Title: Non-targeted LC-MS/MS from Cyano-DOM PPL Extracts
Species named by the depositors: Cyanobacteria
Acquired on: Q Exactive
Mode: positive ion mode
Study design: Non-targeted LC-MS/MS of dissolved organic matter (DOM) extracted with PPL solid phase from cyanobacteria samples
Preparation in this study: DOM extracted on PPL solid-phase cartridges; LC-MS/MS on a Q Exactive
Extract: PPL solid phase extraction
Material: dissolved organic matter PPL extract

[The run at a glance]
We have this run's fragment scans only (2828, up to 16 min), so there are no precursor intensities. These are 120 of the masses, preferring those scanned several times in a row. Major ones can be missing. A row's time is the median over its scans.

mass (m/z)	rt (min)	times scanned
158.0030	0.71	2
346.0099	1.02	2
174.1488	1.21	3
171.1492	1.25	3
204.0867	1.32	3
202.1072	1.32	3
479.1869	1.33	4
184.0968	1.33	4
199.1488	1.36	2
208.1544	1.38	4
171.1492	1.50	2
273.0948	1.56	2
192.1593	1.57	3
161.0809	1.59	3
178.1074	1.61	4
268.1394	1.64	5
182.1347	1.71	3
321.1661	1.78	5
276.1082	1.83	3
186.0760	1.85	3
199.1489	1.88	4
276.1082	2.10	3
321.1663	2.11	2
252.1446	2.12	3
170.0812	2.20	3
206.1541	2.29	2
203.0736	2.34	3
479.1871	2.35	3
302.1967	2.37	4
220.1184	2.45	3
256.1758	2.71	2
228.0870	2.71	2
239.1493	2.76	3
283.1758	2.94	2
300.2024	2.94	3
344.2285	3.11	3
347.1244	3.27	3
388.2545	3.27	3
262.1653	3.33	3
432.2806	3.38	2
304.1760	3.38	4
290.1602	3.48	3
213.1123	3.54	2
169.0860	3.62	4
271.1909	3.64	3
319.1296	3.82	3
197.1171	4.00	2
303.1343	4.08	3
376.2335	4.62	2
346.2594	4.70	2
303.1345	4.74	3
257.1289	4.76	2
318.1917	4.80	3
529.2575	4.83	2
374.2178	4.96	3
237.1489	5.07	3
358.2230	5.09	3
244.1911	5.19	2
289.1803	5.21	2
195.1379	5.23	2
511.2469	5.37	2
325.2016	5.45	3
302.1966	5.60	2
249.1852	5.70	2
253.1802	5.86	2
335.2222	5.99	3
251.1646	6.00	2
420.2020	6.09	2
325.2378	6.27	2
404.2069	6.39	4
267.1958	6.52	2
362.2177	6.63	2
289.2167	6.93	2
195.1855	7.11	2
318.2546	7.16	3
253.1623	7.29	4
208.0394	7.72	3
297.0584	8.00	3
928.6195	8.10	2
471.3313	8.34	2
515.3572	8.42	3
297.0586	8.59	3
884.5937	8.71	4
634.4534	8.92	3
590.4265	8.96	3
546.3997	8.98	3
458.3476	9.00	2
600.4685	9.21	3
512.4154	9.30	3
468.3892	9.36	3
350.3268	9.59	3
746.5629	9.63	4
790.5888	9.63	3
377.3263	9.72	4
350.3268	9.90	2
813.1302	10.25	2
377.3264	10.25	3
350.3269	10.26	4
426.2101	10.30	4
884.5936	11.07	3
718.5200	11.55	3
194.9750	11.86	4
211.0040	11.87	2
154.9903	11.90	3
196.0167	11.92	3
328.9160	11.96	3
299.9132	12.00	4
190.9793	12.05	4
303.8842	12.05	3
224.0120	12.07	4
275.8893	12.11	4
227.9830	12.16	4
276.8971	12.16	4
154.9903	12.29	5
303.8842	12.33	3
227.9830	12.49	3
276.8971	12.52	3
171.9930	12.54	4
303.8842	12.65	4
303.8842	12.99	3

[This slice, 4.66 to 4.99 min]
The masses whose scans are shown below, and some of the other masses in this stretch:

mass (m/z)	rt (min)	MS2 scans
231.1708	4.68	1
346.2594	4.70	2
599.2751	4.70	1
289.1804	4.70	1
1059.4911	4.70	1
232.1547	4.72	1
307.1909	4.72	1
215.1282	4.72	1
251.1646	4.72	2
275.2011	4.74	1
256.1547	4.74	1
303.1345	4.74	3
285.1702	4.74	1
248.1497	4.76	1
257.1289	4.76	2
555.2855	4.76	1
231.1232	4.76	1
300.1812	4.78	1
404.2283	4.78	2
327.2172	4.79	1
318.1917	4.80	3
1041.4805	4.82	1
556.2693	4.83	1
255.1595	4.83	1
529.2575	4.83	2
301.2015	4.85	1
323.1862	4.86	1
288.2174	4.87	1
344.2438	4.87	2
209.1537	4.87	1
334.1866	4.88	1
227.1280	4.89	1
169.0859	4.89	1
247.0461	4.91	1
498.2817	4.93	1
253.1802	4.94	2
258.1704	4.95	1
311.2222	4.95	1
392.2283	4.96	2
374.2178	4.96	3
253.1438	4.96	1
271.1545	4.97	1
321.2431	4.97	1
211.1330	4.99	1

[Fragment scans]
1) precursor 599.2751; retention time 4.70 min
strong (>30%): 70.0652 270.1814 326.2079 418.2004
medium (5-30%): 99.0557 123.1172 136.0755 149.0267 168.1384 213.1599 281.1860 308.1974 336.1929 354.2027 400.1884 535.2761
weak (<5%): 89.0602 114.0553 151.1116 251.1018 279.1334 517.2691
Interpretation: C27H43N4O9S+; most likely C27H42N4O9S as [M+H]+. No structure assigned.
Peak assignments:
m/z 535.2761 C26H39N4O8+ (loss of CH4OS)
m/z 517.2691 C23H41N4O7S+ (loss of C4H2O2)
m/z 354.2027 C17H28N3O5+
m/z 336.1929 C17H26N3O4+
m/z 326.2079 C16H28N3O4+
m/z 308.1974 C16H26N3O3+
m/z 281.1860 C15H25N2O3+
m/z 279.1334 C14H19N2O4+
m/z 270.1814 C13H24N3O3+
m/z 251.1018 C12H15N2O4+
m/z 213.1599 C11H21N2O2+
m/z 168.1384 C10H18NO+
m/z 151.1116 C10H15O+
m/z 149.0267 C5H9O3S+
m/z 136.0755 C8H10NO+
m/z 123.1172 C9H15+
m/z 114.0553 C5H8NO2+
m/z 99.0557 C4H7N2O+
m/z 89.0602 C4H9O2+
m/z 70.0652 C4H8N+

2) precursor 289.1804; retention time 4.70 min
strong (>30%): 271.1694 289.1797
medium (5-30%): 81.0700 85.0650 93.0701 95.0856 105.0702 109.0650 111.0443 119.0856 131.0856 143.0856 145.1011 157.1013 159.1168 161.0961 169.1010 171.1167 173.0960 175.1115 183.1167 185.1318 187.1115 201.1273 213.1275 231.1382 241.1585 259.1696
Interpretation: Composition C18H25O3+; not identified further.
Peak assignments:
m/z 289.1797 C18H25O3+ (precursor)
m/z 271.1694 C18H23O2+ (loss of H2O)
m/z 259.1696 C17H23O2+ (loss of CH2O)
m/z 241.1585 C17H21O+ (loss of CH4O2)
m/z 231.1382 C15H19O2+ (loss of C3H6O)
m/z 213.1275 C15H17O+ (loss of C3H8O2)
m/z 201.1273 C14H17O+ (loss of C4H8O2)
m/z 187.1115 C13H15O+ (loss of C5H10O2)
m/z 185.1318 C14H17+ (loss of C4H8O3)
m/z 183.1167 C14H15+ (loss of C4H10O3)
m/z 175.1115 C12H15O+ (loss of C6H10O2)
m/z 173.0960 C12H13O+ (loss of C6H12O2)
m/z 171.1167 C13H15+ (loss of C5H10O3)
m/z 169.1010 C13H13+ (loss of C5H12O3)
m/z 161.0961 C11H13O+ (loss of C7H12O2)
m/z 159.1168 C12H15+ (loss of C6H10O3)
m/z 157.1013 C12H13+ (loss of C6H12O3)
m/z 145.1011 C11H13+ (loss of C7H12O3)
m/z 143.0856 C11H11+ (loss of C7H14O3)
m/z 131.0856 C10H11+ (loss of C8H14O3)
m/z 119.0856 C9H11+ (loss of C9H14O3)
m/z 111.0443 C6H7O2+ (loss of C12H18O)
m/z 109.0650 C7H9O+ (loss of C11H16O2)
m/z 105.0702 C8H9+ (loss of C10H16O3)
m/z 95.0856 C7H11+ (loss of C11H14O3)
m/z 93.0701 C7H9+ (loss of C11H16O3)
m/z 85.0650 C5H9O+
m/z 81.0700 C6H9+

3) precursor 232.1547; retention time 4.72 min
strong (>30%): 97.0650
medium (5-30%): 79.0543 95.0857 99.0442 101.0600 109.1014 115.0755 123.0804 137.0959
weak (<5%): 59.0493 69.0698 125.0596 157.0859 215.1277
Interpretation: Composition C11H22NO4+; not identified further.
Peak assignments:
m/z 215.1277 C11H19O4+ (loss of NH3)
m/z 157.0859 C8H13O3+ (loss of C3H9NO)
m/z 137.0959 C9H13O+
m/z 125.0596 C7H9O2+
m/z 123.0804 C8H11O+
m/z 115.0755 C6H11O2+ (loss of C5H11NO2)
m/z 109.1014 C8H13+ (loss of C3H9NO4)
m/z 101.0600 C5H9O2+ (loss of C6H13NO2)
m/z 99.0442 C5H7O2+ (loss of C6H15NO2)
m/z 97.0650 C6H9O+ (loss of C5H13NO3)
m/z 95.0857 C7H11+ (loss of C4H11NO4)
m/z 79.0543 C6H7+
m/z 69.0698 C5H9+ (loss of C6H13NO4)
m/z 59.0493 C3H7O+ (loss of C8H15NO3)

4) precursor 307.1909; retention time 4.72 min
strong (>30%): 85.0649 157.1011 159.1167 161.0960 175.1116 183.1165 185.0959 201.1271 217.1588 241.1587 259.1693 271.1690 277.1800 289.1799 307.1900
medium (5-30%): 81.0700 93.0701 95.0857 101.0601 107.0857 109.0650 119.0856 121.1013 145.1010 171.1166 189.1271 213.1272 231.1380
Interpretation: Composition C18H27O4+; not identified further.
Peak assignments:
m/z 307.1900 C18H27O4+ (precursor)
m/z 289.1799 C18H25O3+ (loss of H2O)
m/z 277.1800 C17H25O3+ (loss of CH2O)
m/z 271.1690 C18H23O2+ (loss of 2 H2O)
m/z 259.1693 C17H23O2+ (loss of CH4O2)
m/z 241.1587 C17H21O+
m/z 231.1380 C15H19O2+ (loss of C3H8O2)
m/z 217.1588 C15H21O+ (loss of C3H6O3)
m/z 213.1272 C15H17O+
m/z 201.1271 C14H17O+ (loss of C4H10O3)
m/z 189.1271 C13H17O+ (loss of C5H10O3)
m/z 175.1116 C12H15O+ (loss of C6H12O3)
m/z 171.1166 C13H15+ (loss of C5H12O4)
m/z 161.0960 C11H13O+ (loss of C7H14O3)
m/z 159.1167 C12H15+ (loss of C6H12O4)
m/z 157.1011 C12H13+ (loss of C6H14O4)
m/z 145.1010 C11H13+ (loss of C7H14O4)
m/z 121.1013 C9H13+ (loss of C9H14O4)
m/z 119.0856 C9H11+ (loss of C9H16O4)
m/z 109.0650 C7H9O+ (loss of C11H18O3)
m/z 107.0857 C8H11+
m/z 101.0601 C5H9O2+
m/z 95.0857 C7H11+
m/z 93.0701 C7H9+
m/z 85.0649 C5H9O+
m/z 81.0700 C6H9+

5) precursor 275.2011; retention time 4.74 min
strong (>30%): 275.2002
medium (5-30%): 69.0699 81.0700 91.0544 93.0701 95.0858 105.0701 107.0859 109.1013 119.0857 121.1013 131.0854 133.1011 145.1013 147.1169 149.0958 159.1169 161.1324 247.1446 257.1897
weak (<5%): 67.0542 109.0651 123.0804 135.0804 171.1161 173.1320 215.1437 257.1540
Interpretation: Composition C18H27O2+; not identified further. Likely class: Fatty Acyls.
Peak assignments:
m/z 275.2002 C18H27O2+ (precursor)
m/z 257.1897 C18H25O+ (loss of H2O)
m/z 215.1437 C15H19O+ (loss of C3H8O)
m/z 173.1320 C13H17+ (loss of C5H10O2)
m/z 171.1161 C13H15+ (loss of C5H12O2)
m/z 161.1324 C12H17+ (loss of C6H10O2)
m/z 159.1169 C12H15+ (loss of C6H12O2)
m/z 149.0958 C10H13O+ (loss of C8H14O)
m/z 147.1169 C11H15+ (loss of C7H12O2)
m/z 145.1013 C11H13+ (loss of C7H14O2)
m/z 135.0804 C9H11O+ (loss of C9H16O)
m/z 133.1011 C10H13+ (loss of C8H14O2)
m/z 131.0854 C10H11+ (loss of C8H16O2)
m/z 123.0804 C8H11O+ (loss of C10H16O)
m/z 121.1013 C9H13+ (loss of C9H14O2)
m/z 119.0857 C9H11+ (loss of C9H16O2)
m/z 109.1013 C8H13+ (loss of C10H14O2)
m/z 109.0651 C7H9O+ (loss of C11H18O)
m/z 107.0859 C8H11+ (loss of C10H16O2)
m/z 105.0701 C8H9+ (loss of C10H18O2)
m/z 95.0858 C7H11+ (loss of C11H16O2)
m/z 93.0701 C7H9+ (loss of C11H18O2)
m/z 91.0544 C7H7+ (loss of C11H20O2)
m/z 81.0700 C6H9+ (loss of C12H18O2)
m/z 69.0699 C5H9+
m/z 67.0542 C5H7+

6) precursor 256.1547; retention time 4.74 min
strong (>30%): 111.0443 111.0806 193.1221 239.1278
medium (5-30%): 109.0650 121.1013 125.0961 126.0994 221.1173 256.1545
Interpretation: Composition C13H22NO4+; not identified further.
Peak assignments:
m/z 256.1545 C13H22NO4+ (precursor)
m/z 239.1278 C13H19O4+ (loss of NH3)
m/z 221.1173 C13H17O3+ (loss of H2O + NH3)
m/z 193.1221 C12H17O2+ (loss of CH5NO2)
m/z 125.0961 C8H13O+ (loss of C5H9NO3)
m/z 121.1013 C9H13+ (loss of C4H9NO4)
m/z 111.0806 C7H11O+ (loss of C6H11NO3)
m/z 111.0443 C6H7O2+ (loss of C7H15NO2)
m/z 109.0650 C7H9O+ (loss of C6H13NO3)

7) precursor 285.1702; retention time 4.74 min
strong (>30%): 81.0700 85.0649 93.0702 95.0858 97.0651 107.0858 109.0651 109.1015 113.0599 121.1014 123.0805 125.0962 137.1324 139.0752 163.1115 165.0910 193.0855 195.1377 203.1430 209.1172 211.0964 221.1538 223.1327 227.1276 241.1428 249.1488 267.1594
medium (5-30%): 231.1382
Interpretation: Composition C15H25O5+; not identified further.
Peak assignments:
m/z 267.1594 C15H23O4+ (loss of H2O)
m/z 249.1488 C15H21O3+ (loss of 2 H2O)
m/z 241.1428 C13H21O4+ (loss of C2H4O)
m/z 231.1382 C15H19O2+ (loss of 3 H2O)
m/z 227.1276 C12H19O4+ (loss of C3H6O)
m/z 223.1327 C13H19O3+ (loss of C2H6O2)
m/z 221.1538 C14H21O2+ (loss of CH2O2 + H2O)
m/z 211.0964 C11H15O4+ (loss of C4H10O)
m/z 209.1172 C12H17O3+ (loss of C3H8O2)
m/z 203.1430 C14H19O+
m/z 195.1377 C12H19O2+ (loss of C3H6O3)
m/z 165.0910 C10H13O2+ (loss of C5H12O3)
m/z 163.1115 C11H15O+ (loss of C4H10O4)
m/z 139.0752 C8H11O2+ (loss of C7H14O3)
m/z 137.1324 C10H17+ (loss of C5H8O5)
m/z 125.0962 C8H13O+ (loss of C7H12O4)
m/z 123.0805 C8H11O+ (loss of C7H14O4)
m/z 121.1014 C9H13+ (loss of C6H12O5)
m/z 113.0599 C6H9O2+ (loss of C9H16O3)
m/z 109.1015 C8H13+ (loss of C7H12O5)
m/z 109.0651 C7H9O+ (loss of C8H16O4)
m/z 107.0858 C8H11+ (loss of C7H14O5)
m/z 97.0651 C6H9O+ (loss of C9H16O4)
m/z 95.0858 C7H11+ (loss of C8H14O5)
m/z 93.0702 C7H9+ (loss of C8H16O5)
m/z 85.0649 C5H9O+
m/z 81.0700 C6H9+

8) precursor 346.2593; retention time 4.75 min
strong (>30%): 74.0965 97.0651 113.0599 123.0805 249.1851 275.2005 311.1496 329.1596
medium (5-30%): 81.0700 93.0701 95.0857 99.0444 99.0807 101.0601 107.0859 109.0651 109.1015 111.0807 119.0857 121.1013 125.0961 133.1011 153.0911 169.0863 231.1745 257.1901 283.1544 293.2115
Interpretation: Composition C18H36NO5+; not identified further.
Peak assignments:
m/z 293.2115 C18H29O3+ (loss of 2 H2O + NH3)
m/z 275.2005 C18H27O2+
m/z 257.1901 C18H25O+
m/z 249.1851 C16H25O2+
m/z 231.1745 C16H23O+
m/z 169.0863 C9H13O3+
m/z 153.0911 C9H13O2+
m/z 133.1011 C10H13+
m/z 125.0961 C8H13O+
m/z 123.0805 C8H11O+
m/z 121.1013 C9H13+
m/z 119.0857 C9H11+
m/z 113.0599 C6H9O2+
m/z 111.0807 C7H11O+
m/z 109.1015 C8H13+
m/z 109.0651 C7H9O+
m/z 107.0859 C8H11+
m/z 101.0601 C5H9O2+
m/z 99.0807 C6H11O+
m/z 99.0444 C5H7O2+
m/z 97.0651 C6H9O+
m/z 95.0857 C7H11+
m/z 93.0701 C7H9+
m/z 81.0700 C6H9+

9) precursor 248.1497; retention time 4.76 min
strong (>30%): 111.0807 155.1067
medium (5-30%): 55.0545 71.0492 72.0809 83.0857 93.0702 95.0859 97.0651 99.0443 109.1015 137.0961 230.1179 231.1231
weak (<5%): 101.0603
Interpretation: Composition C11H22NO5+; not identified further.
Peak assignments:
m/z 155.1067 C9H15O2+ (loss of C2H7NO3)
m/z 137.0961 C9H13O+
m/z 111.0807 C7H11O+ (loss of C4H11NO4)
m/z 109.1015 C8H13+ (loss of C3H9NO5)
m/z 101.0603 C5H9O2+ (loss of C6H13NO3)
m/z 99.0443 C5H7O2+ (loss of C6H15NO3)
m/z 97.0651 C6H9O+ (loss of C5H13NO4)
m/z 95.0859 C7H11+ (loss of C4H11NO5)
m/z 93.0702 C7H9+
m/z 83.0857 C6H11+ (loss of C5H11NO5)
m/z 71.0492 C4H7O+ (loss of C7H15NO4)
m/z 55.0545 C4H7+ (loss of C7H15NO5)

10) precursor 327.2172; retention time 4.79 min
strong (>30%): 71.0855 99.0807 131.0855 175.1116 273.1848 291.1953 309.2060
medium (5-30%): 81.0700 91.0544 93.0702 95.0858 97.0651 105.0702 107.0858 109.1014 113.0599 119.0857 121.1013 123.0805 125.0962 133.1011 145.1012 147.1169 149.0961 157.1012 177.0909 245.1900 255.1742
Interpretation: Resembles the [M+H-H2O]+ spectrum of FA 18:2;O3 (m/z 311.2217); the precursor differs by +O. Ion formula C18H31O5+. The formula is firmer than the structure.
Peak assignments:
m/z 309.2060 C18H29O4+ (loss of H2O)
m/z 291.1953 C18H27O3+ (loss of 2 H2O)
m/z 273.1848 C18H25O2+ (loss of 3 H2O)
m/z 255.1742 C18H23O+
m/z 245.1900 C17H25O+
m/z 175.1116 C12H15O+
m/z 149.0961 C10H13O+ (loss of C8H18O4)
m/z 147.1169 C11H15+ (loss of C7H16O5)
m/z 145.1012 C11H13+
m/z 133.1011 C10H13+ (loss of C8H18O5)
m/z 131.0855 C10H11+
m/z 125.0962 C8H13O+
m/z 123.0805 C8H11O+
m/z 121.1013 C9H13+
m/z 119.0857 C9H11+
m/z 113.0599 C6H9O2+
m/z 109.1014 C8H13+
m/z 107.0858 C8H11+
m/z 105.0702 C8H9+
m/z 99.0807 C6H11O+
m/z 97.0651 C6H9O+
m/z 95.0858 C7H11+
m/z 93.0702 C7H9+
m/z 91.0544 C7H7+
m/z 81.0700 C6H9+

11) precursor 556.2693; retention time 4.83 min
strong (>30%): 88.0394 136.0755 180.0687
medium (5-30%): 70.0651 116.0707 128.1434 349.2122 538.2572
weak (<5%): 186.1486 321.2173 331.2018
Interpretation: C26H42N3O8S+; most likely C26H41N3O8S as [M+H]+. No structure assigned.
Ranked candidates for C26H41N3O8S [M+H]+:
CCCCCCCC(NC=O)C(O)C(=O)NC(Cc1ccc(O)cc1)C(=O)N(C)C(CC[S+](C)[O-])C(=O)O (in silico), p=0.14
other, p=0.86
Peak assignments:
m/z 538.2572 C26H40N3O7S+ (loss of H2O)
m/z 349.2122 C19H29N2O4+
m/z 331.2018 C19H27N2O3+
m/z 321.2173 C18H29N2O3+
m/z 186.1486 C10H20NO2+
m/z 180.0687 C6H14NO3S+
m/z 136.0755 C8H10NO+
m/z 128.1434 C8H18N+
m/z 116.0707 C5H10NO2+
m/z 88.0394 C3H6NO2+
m/z 70.0651 C4H8N+

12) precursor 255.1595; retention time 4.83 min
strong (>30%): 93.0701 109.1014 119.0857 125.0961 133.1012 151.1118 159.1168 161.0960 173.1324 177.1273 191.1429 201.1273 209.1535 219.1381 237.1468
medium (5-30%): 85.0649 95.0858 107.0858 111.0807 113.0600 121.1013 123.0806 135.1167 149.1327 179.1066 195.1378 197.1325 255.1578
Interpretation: C14H23O4+; most likely C14H22O4 as [M+H]+. No structure assigned.
Ranked candidates for C14H22O4 [M+H]+:
CC1CCC2C(C)OC3OC4(C)CCC1C32OO4, p=0.11
other, p=0.89
Peak assignments:
m/z 255.1578 C14H23O4+ (precursor)
m/z 219.1381 C14H19O2+ (loss of 2 H2O)
m/z 209.1535 C13H21O2+ (loss of CH2O2)
m/z 201.1273 C14H17O+ (loss of 3 H2O)
m/z 195.1378 C12H19O2+ (loss of C2H4O2)
m/z 191.1429 C13H19O+ (loss of CH2O2 + H2O)
m/z 179.1066 C11H15O2+ (loss of C3H8O2)
m/z 177.1273 C12H17O+ (loss of C2H6O3)
m/z 173.1324 C13H17+
m/z 161.0960 C11H13O+
m/z 159.1168 C12H15+
m/z 151.1118 C10H15O+ (loss of C4H8O3)
m/z 149.1327 C11H17+ (loss of C3H6O4)
m/z 135.1167 C10H15+ (loss of C4H8O4)
m/z 133.1012 C10H13+ (loss of C4H10O4)
m/z 125.0961 C8H13O+ (loss of C6H10O3)
m/z 123.0806 C8H11O+ (loss of C6H12O3)
m/z 121.1013 C9H13+ (loss of C5H10O4)
m/z 119.0857 C9H11+ (loss of C5H12O4)
m/z 113.0600 C6H9O2+ (loss of C8H14O2)
m/z 111.0807 C7H11O+ (loss of C7H12O3)
m/z 109.1014 C8H13+ (loss of C6H10O4)
m/z 107.0858 C8H11+ (loss of C6H12O4)
m/z 95.0858 C7H11+ (loss of C7H12O4)
m/z 93.0701 C7H9+ (loss of C7H14O4)
m/z 85.0649 C5H9O+ (loss of C9H14O3)

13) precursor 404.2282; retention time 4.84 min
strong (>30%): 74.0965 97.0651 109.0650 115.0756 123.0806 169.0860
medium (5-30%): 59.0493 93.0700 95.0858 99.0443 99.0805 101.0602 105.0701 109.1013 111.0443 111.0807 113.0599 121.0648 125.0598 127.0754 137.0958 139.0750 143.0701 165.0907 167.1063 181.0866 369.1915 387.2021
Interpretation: Best ion formula, uncertain: C19H34NO8+.
Peak assignments:
m/z 387.2021 C19H31O8+ (loss of NH3)
m/z 369.1915 C19H29O7+ (loss of H2O + NH3)
m/z 181.0866 C10H13O3+
m/z 169.0860 C9H13O3+
m/z 167.1063 C10H15O2+
m/z 165.0907 C10H13O2+
m/z 143.0701 C7H11O3+
m/z 139.0750 C8H11O2+
m/z 137.0958 C9H13O+
m/z 127.0754 C7H11O2+
m/z 125.0598 C7H9O2+
m/z 123.0806 C8H11O+
m/z 121.0648 C8H9O+
m/z 115.0756 C6H11O2+
m/z 113.0599 C6H9O2+
m/z 111.0807 C7H11O+
m/z 111.0443 C6H7O2+
m/z 109.1013 C8H13+
m/z 109.0650 C7H9O+
m/z 105.0701 C8H9+
m/z 101.0602 C5H9O2+
m/z 99.0805 C6H11O+
m/z 99.0443 C5H7O2+
m/z 97.0651 C6H9O+
m/z 95.0858 C7H11+
m/z 93.0700 C7H9+
m/z 59.0493 C3H7O+

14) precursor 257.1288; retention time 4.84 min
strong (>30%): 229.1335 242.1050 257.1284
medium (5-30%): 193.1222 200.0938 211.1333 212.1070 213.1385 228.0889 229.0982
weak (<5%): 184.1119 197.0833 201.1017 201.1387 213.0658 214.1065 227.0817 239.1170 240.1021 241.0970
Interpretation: Composition C15H17N2O2+; not identified further.
Peak assignments:
m/z 257.1284 C15H17N2O2+ (precursor)
m/z 242.1050 C14H14N2O2+•
m/z 241.0970 C14H13N2O2+ (loss of CH4)
m/z 240.1021 C15H14NO2+ (loss of NH3)
m/z 239.1170 C15H15N2O+ (loss of H2O)
m/z 229.1335 C14H17N2O+ (loss of CO)
m/z 229.0982 C13H13N2O2+ (loss of C2H4)
m/z 228.0889 C13H12N2O2+•
m/z 227.0817 C13H11N2O2+ (loss of C2H6)
m/z 213.1385 C14H17N2+ (loss of CO2)
m/z 213.0658 C12H9N2O2+ (loss of C3H8)
m/z 212.1070 C14H14NO+ (loss of CH3NO)
m/z 201.1387 C13H17N2+ (loss of C2O2)
m/z 201.1017 C12H13N2O+ (loss of C3H4O)
m/z 200.0938 C12H12N2O+•
m/z 184.1119 C13H14N+ (loss of C2H3NO2)

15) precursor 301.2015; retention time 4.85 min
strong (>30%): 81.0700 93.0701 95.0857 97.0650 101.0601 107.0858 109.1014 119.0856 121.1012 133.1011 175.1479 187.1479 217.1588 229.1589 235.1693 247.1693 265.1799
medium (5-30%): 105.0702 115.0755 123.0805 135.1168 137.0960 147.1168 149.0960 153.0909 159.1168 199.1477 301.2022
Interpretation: Best ion formula, uncertain: C16H29O5+.
Ranked candidates for C16H28O5 [M+H]+:
Berkeleylactone F, CC1OC(=O)C=CC(O)C(O)CCCCCCCCC1O, p=0.15
other, p=0.85
Peak assignments:
m/z 301.2022 C16H29O5+ (precursor)
m/z 265.1799 C16H25O3+ (loss of 2 H2O)
m/z 247.1693 C16H23O2+ (loss of 3 H2O)
m/z 235.1693 C15H23O2+
m/z 229.1589 C16H21O+
m/z 217.1588 C15H21O+
m/z 199.1477 C15H19+
m/z 187.1479 C14H19+
m/z 175.1479 C13H19+
m/z 159.1168 C12H15+
m/z 153.0909 C9H13O2+ (loss of C7H16O3)
m/z 149.0960 C10H13O+
m/z 147.1168 C11H15+
m/z 137.0960 C9H13O+ (loss of C7H16O4)
m/z 135.1168 C10H15+ (loss of C6H14O5)
m/z 133.1011 C10H13+
m/z 123.0805 C8H11O+ (loss of C8H18O4)
m/z 121.1012 C9H13+ (loss of C7H16O5)
m/z 119.0856 C9H11+
m/z 115.0755 C6H11O2+ (loss of C10H18O3)
m/z 109.1014 C8H13+ (loss of C8H16O5)
m/z 107.0858 C8H11+ (loss of C8H18O5)
m/z 105.0702 C8H9+
m/z 101.0601 C5H9O2+
m/z 97.0650 C6H9O+
m/z 95.0857 C7H11+
m/z 93.0701 C7H9+
m/z 81.0700 C6H9+

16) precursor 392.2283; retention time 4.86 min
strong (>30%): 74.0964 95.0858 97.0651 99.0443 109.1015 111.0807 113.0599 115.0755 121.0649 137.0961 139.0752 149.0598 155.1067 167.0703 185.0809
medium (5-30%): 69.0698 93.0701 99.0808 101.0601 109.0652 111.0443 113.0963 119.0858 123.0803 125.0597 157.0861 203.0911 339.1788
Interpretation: Composition C18H34NO8+; not identified further.
Peak assignments:
m/z 339.1788 C18H27O6+ (loss of 2 H2O + NH3)
m/z 203.0911 C9H15O5+ (loss of C9H19NO3)
m/z 185.0809 C9H13O4+
m/z 167.0703 C9H11O3+
m/z 157.0861 C8H13O3+
m/z 155.1067 C9H15O2+
m/z 149.0598 C9H9O2+
m/z 139.0752 C8H11O2+
m/z 137.0961 C9H13O+
m/z 125.0597 C7H9O2+
m/z 123.0803 C8H11O+
m/z 121.0649 C8H9O+
m/z 119.0858 C9H11+
m/z 115.0755 C6H11O2+
m/z 113.0963 C7H13O+
m/z 113.0599 C6H9O2+
m/z 111.0807 C7H11O+
m/z 111.0443 C6H7O2+
m/z 109.1015 C8H13+
m/z 109.0652 C7H9O+
m/z 101.0601 C5H9O2+
m/z 99.0808 C6H11O+
m/z 99.0443 C5H7O2+
m/z 97.0651 C6H9O+
m/z 95.0858 C7H11+
m/z 93.0701 C7H9+
m/z 69.0698 C5H9+

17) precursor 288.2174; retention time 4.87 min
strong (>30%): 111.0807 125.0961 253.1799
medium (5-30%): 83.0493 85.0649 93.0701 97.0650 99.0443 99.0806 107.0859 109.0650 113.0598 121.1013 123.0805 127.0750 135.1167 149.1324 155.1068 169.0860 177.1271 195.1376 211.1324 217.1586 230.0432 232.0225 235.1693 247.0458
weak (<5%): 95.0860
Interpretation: C15H30NO4+; most likely C15H26O4 as [M+NH4]+. No structure assigned.
Peak assignments:
m/z 253.1799 C15H25O3+ (loss of H2O + NH3)
m/z 235.1693 C15H23O2+ (loss of 2 H2O + NH3)
m/z 217.1586 C15H21O+
m/z 211.1324 C12H19O3+
m/z 195.1376 C12H19O2+
m/z 177.1271 C12H17O+
m/z 155.1068 C9H15O2+ (loss of C6H15NO2)
m/z 149.1324 C11H17+
m/z 135.1167 C10H15+
m/z 127.0750 C7H11O2+ (loss of C8H19NO2)
m/z 125.0961 C8H13O+ (loss of C7H17NO3)
m/z 123.0805 C8H11O+
m/z 121.1013 C9H13+
m/z 113.0598 C6H9O2+ (loss of C9H21NO2)
m/z 111.0807 C7H11O+ (loss of C8H19NO3)
m/z 109.0650 C7H9O+
m/z 107.0859 C8H11+
m/z 99.0806 C6H11O+ (loss of C9H19NO3)
m/z 99.0443 C5H7O2+ (loss of C10H23NO2)
m/z 97.0650 C6H9O+ (loss of C9H21NO3)
m/z 95.0860 C7H11+ (loss of C8H19NO4)
m/z 93.0701 C7H9+
m/z 85.0649 C5H9O+
m/z 83.0493 C5H7O+

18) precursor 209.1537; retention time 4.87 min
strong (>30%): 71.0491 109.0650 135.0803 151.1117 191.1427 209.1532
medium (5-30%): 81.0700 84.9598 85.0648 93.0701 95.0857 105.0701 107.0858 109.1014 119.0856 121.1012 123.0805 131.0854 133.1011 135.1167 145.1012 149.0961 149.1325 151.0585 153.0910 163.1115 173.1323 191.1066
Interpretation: Composition C13H21O2+; not identified further.
Peak assignments:
m/z 209.1532 C13H21O2+ (precursor)
m/z 191.1427 C13H19O+ (loss of H2O)
m/z 173.1323 C13H17+ (loss of 2 H2O)
m/z 163.1115 C11H15O+ (loss of C2H6O)
m/z 153.0910 C9H13O2+ (loss of C4H8)
m/z 151.1117 C10H15O+ (loss of C3H6O)
m/z 149.1325 C11H17+ (loss of C2H4O2)
m/z 149.0961 C10H13O+ (loss of C3H8O)
m/z 145.1012 C11H13+
m/z 135.1167 C10H15+ (loss of C3H6O2)
m/z 135.0803 C9H11O+ (loss of C4H10O)
m/z 133.1011 C10H13+ (loss of C3H8O2)
m/z 131.0854 C10H11+
m/z 123.0805 C8H11O+ (loss of C5H10O)
m/z 121.1012 C9H13+ (loss of C4H8O2)
m/z 119.0856 C9H11+ (loss of C4H10O2)
m/z 109.1014 C8H13+ (loss of C5H8O2)
m/z 109.0650 C7H9O+ (loss of C6H12O)
m/z 107.0858 C8H11+ (loss of C5H10O2)
m/z 105.0701 C8H9+ (loss of C5H12O2)
m/z 95.0857 C7H11+ (loss of C6H10O2)
m/z 93.0701 C7H9+ (loss of C6H12O2)
m/z 85.0648 C5H9O+ (loss of C8H12O)
m/z 81.0700 C6H9+ (loss of C7H12O2)
m/z 71.0491 C4H7O+ (loss of C9H14O)

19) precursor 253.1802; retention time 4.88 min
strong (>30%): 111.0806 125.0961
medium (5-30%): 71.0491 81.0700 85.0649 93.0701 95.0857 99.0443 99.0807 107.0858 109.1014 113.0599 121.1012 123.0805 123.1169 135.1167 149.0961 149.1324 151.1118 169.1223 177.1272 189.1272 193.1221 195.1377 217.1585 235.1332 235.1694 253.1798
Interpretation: Comes out with scan 17, and together they fit one molecule, C15H26O4, as [M+NH4]+ there and [M+H-H2O]+ here. The ion is then C15H25O3+.
Peak assignments:
m/z 253.1798 C15H25O3+ (precursor)
m/z 235.1694 C15H23O2+ (loss of H2O)
m/z 217.1585 C15H21O+ (loss of 2 H2O)
m/z 195.1377 C12H19O2+ (loss of C3H6O)
m/z 193.1221 C12H17O2+ (loss of C3H8O)
m/z 189.1272 C13H17O+
m/z 177.1272 C12H17O+ (loss of C3H8O2)
m/z 169.1223 C10H17O2+ (loss of C5H8O)
m/z 151.1118 C10H15O+ (loss of C5H10O2)
m/z 149.1324 C11H17+ (loss of C4H8O3)
m/z 149.0961 C10H13O+ (loss of C5H12O2)
m/z 135.1167 C10H15+ (loss of C5H10O3)
m/z 125.0961 C8H13O+ (loss of C7H12O2)
m/z 123.1169 C9H15+ (loss of C6H10O3)
m/z 123.0805 C8H11O+ (loss of C7H14O2)
m/z 121.1012 C9H13+ (loss of C6H12O3)
m/z 113.0599 C6H9O2+ (loss of C9H16O)
m/z 111.0806 C7H11O+ (loss of C8H14O2)
m/z 109.1014 C8H13+ (loss of C7H12O3)
m/z 107.0858 C8H11+ (loss of C7H14O3)
m/z 99.0807 C6H11O+ (loss of C9H14O2)
m/z 99.0443 C5H7O2+ (loss of C10H18O)
m/z 95.0857 C7H11+ (loss of C8H14O3)
m/z 93.0701 C7H9+ (loss of C8H16O3)
m/z 85.0649 C5H9O+ (loss of C10H16O2)
m/z 81.0700 C6H9+ (loss of C9H16O3)
m/z 71.0491 C4H7O+ (loss of C11H18O2)

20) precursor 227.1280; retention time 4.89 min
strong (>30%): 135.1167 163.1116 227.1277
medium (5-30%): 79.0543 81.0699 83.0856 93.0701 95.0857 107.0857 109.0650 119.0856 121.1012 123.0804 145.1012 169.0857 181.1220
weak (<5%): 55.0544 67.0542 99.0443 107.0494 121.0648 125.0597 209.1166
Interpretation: C12H19O4+; most likely C12H18O4 as [M+H]+. No structure assigned.
Peak assignments:
m/z 227.1277 C12H19O4+ (precursor)
m/z 209.1166 C12H17O3+ (loss of H2O)
m/z 181.1220 C11H17O2+ (loss of CH2O2)
m/z 169.0857 C9H13O3+ (loss of C3H6O)
m/z 163.1116 C11H15O+ (loss of CH2O2 + H2O)
m/z 145.1012 C11H13+
m/z 135.1167 C10H15+ (loss of C2H4O4)
m/z 125.0597 C7H9O2+ (loss of C5H10O2)
m/z 123.0804 C8H11O+ (loss of C4H8O3)
m/z 121.1012 C9H13+ (loss of C3H6O4)
m/z 121.0648 C8H9O+ (loss of C4H10O3)
m/z 119.0856 C9H11+ (loss of C3H8O4)
m/z 109.0650 C7H9O+ (loss of C5H10O3)
m/z 107.0857 C8H11+ (loss of C4H8O4)
m/z 107.0494 C7H7O+ (loss of C5H12O3)
m/z 99.0443 C5H7O2+ (loss of C7H12O2)
m/z 95.0857 C7H11+ (loss of C5H8O4)
m/z 93.0701 C7H9+ (loss of C5H10O4)
m/z 83.0856 C6H11+ (loss of C6H8O4)
m/z 81.0699 C6H9+ (loss of C6H10O4)
m/z 79.0543 C6H7+ (loss of C6H12O4)
m/z 67.0542 C5H7+ (loss of C7H12O4)
m/z 55.0544 C4H7+ (loss of C8H12O4)

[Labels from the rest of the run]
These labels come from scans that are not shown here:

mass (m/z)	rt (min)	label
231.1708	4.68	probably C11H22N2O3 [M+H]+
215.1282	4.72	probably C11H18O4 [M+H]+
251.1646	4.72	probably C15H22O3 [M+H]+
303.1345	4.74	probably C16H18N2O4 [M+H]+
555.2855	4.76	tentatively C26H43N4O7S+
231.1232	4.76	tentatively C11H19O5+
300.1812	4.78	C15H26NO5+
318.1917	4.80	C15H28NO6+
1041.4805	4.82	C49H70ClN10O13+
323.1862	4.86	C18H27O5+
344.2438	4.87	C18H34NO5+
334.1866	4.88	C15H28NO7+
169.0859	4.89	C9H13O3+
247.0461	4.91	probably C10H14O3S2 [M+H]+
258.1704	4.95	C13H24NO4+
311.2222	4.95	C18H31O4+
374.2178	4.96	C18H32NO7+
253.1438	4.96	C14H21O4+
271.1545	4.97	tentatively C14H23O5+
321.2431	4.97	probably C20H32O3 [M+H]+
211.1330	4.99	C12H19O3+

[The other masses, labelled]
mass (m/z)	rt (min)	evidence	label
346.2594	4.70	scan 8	C18H36NO5+
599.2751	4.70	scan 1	probably C27H42N4O9S [M+H]+
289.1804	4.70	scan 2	C18H25O3+
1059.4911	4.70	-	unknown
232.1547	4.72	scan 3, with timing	probably [M+NH4]+ of the molecule that gives 215.1282 (C11H18O4)
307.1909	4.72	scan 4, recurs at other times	C18H27O4+ (perhaps background, or a peak's tail)
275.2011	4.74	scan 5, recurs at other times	C18H27O2+ (perhaps background, or a peak's tail)
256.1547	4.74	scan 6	C13H22NO4+
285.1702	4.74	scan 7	C15H25O5+
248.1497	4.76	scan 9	C11H22NO5+
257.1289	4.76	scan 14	C15H17N2O2+
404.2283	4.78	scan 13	tentatively C19H34NO8+
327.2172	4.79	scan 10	C18H31O5+
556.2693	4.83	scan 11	probably C26H41N3O8S [M+H]+
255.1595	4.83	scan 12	probably C14H22O4 [M+H]+
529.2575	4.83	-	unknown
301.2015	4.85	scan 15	tentatively C16H29O5+
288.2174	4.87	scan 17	probably C15H26O4 [M+NH4]+
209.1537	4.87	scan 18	C13H21O2+
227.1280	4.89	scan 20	probably C12H18O4 [M+H]+
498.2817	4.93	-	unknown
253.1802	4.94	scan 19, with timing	probably [M+H-H2O]+ of the molecule that gives 288.2174 (C15H26O4)
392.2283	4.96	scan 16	C18H34NO8+

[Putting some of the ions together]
- At 4.72 min, 2 masses probably come from one molecule, C11H18O4: 215.1282 [M+H]+ and 232.1547 [M+NH4]+.
- At 4.87 min, 2 masses probably come from one molecule, C15H26O4: 288.2174 [M+NH4]+ and 253.1802 [M+H-H2O]+.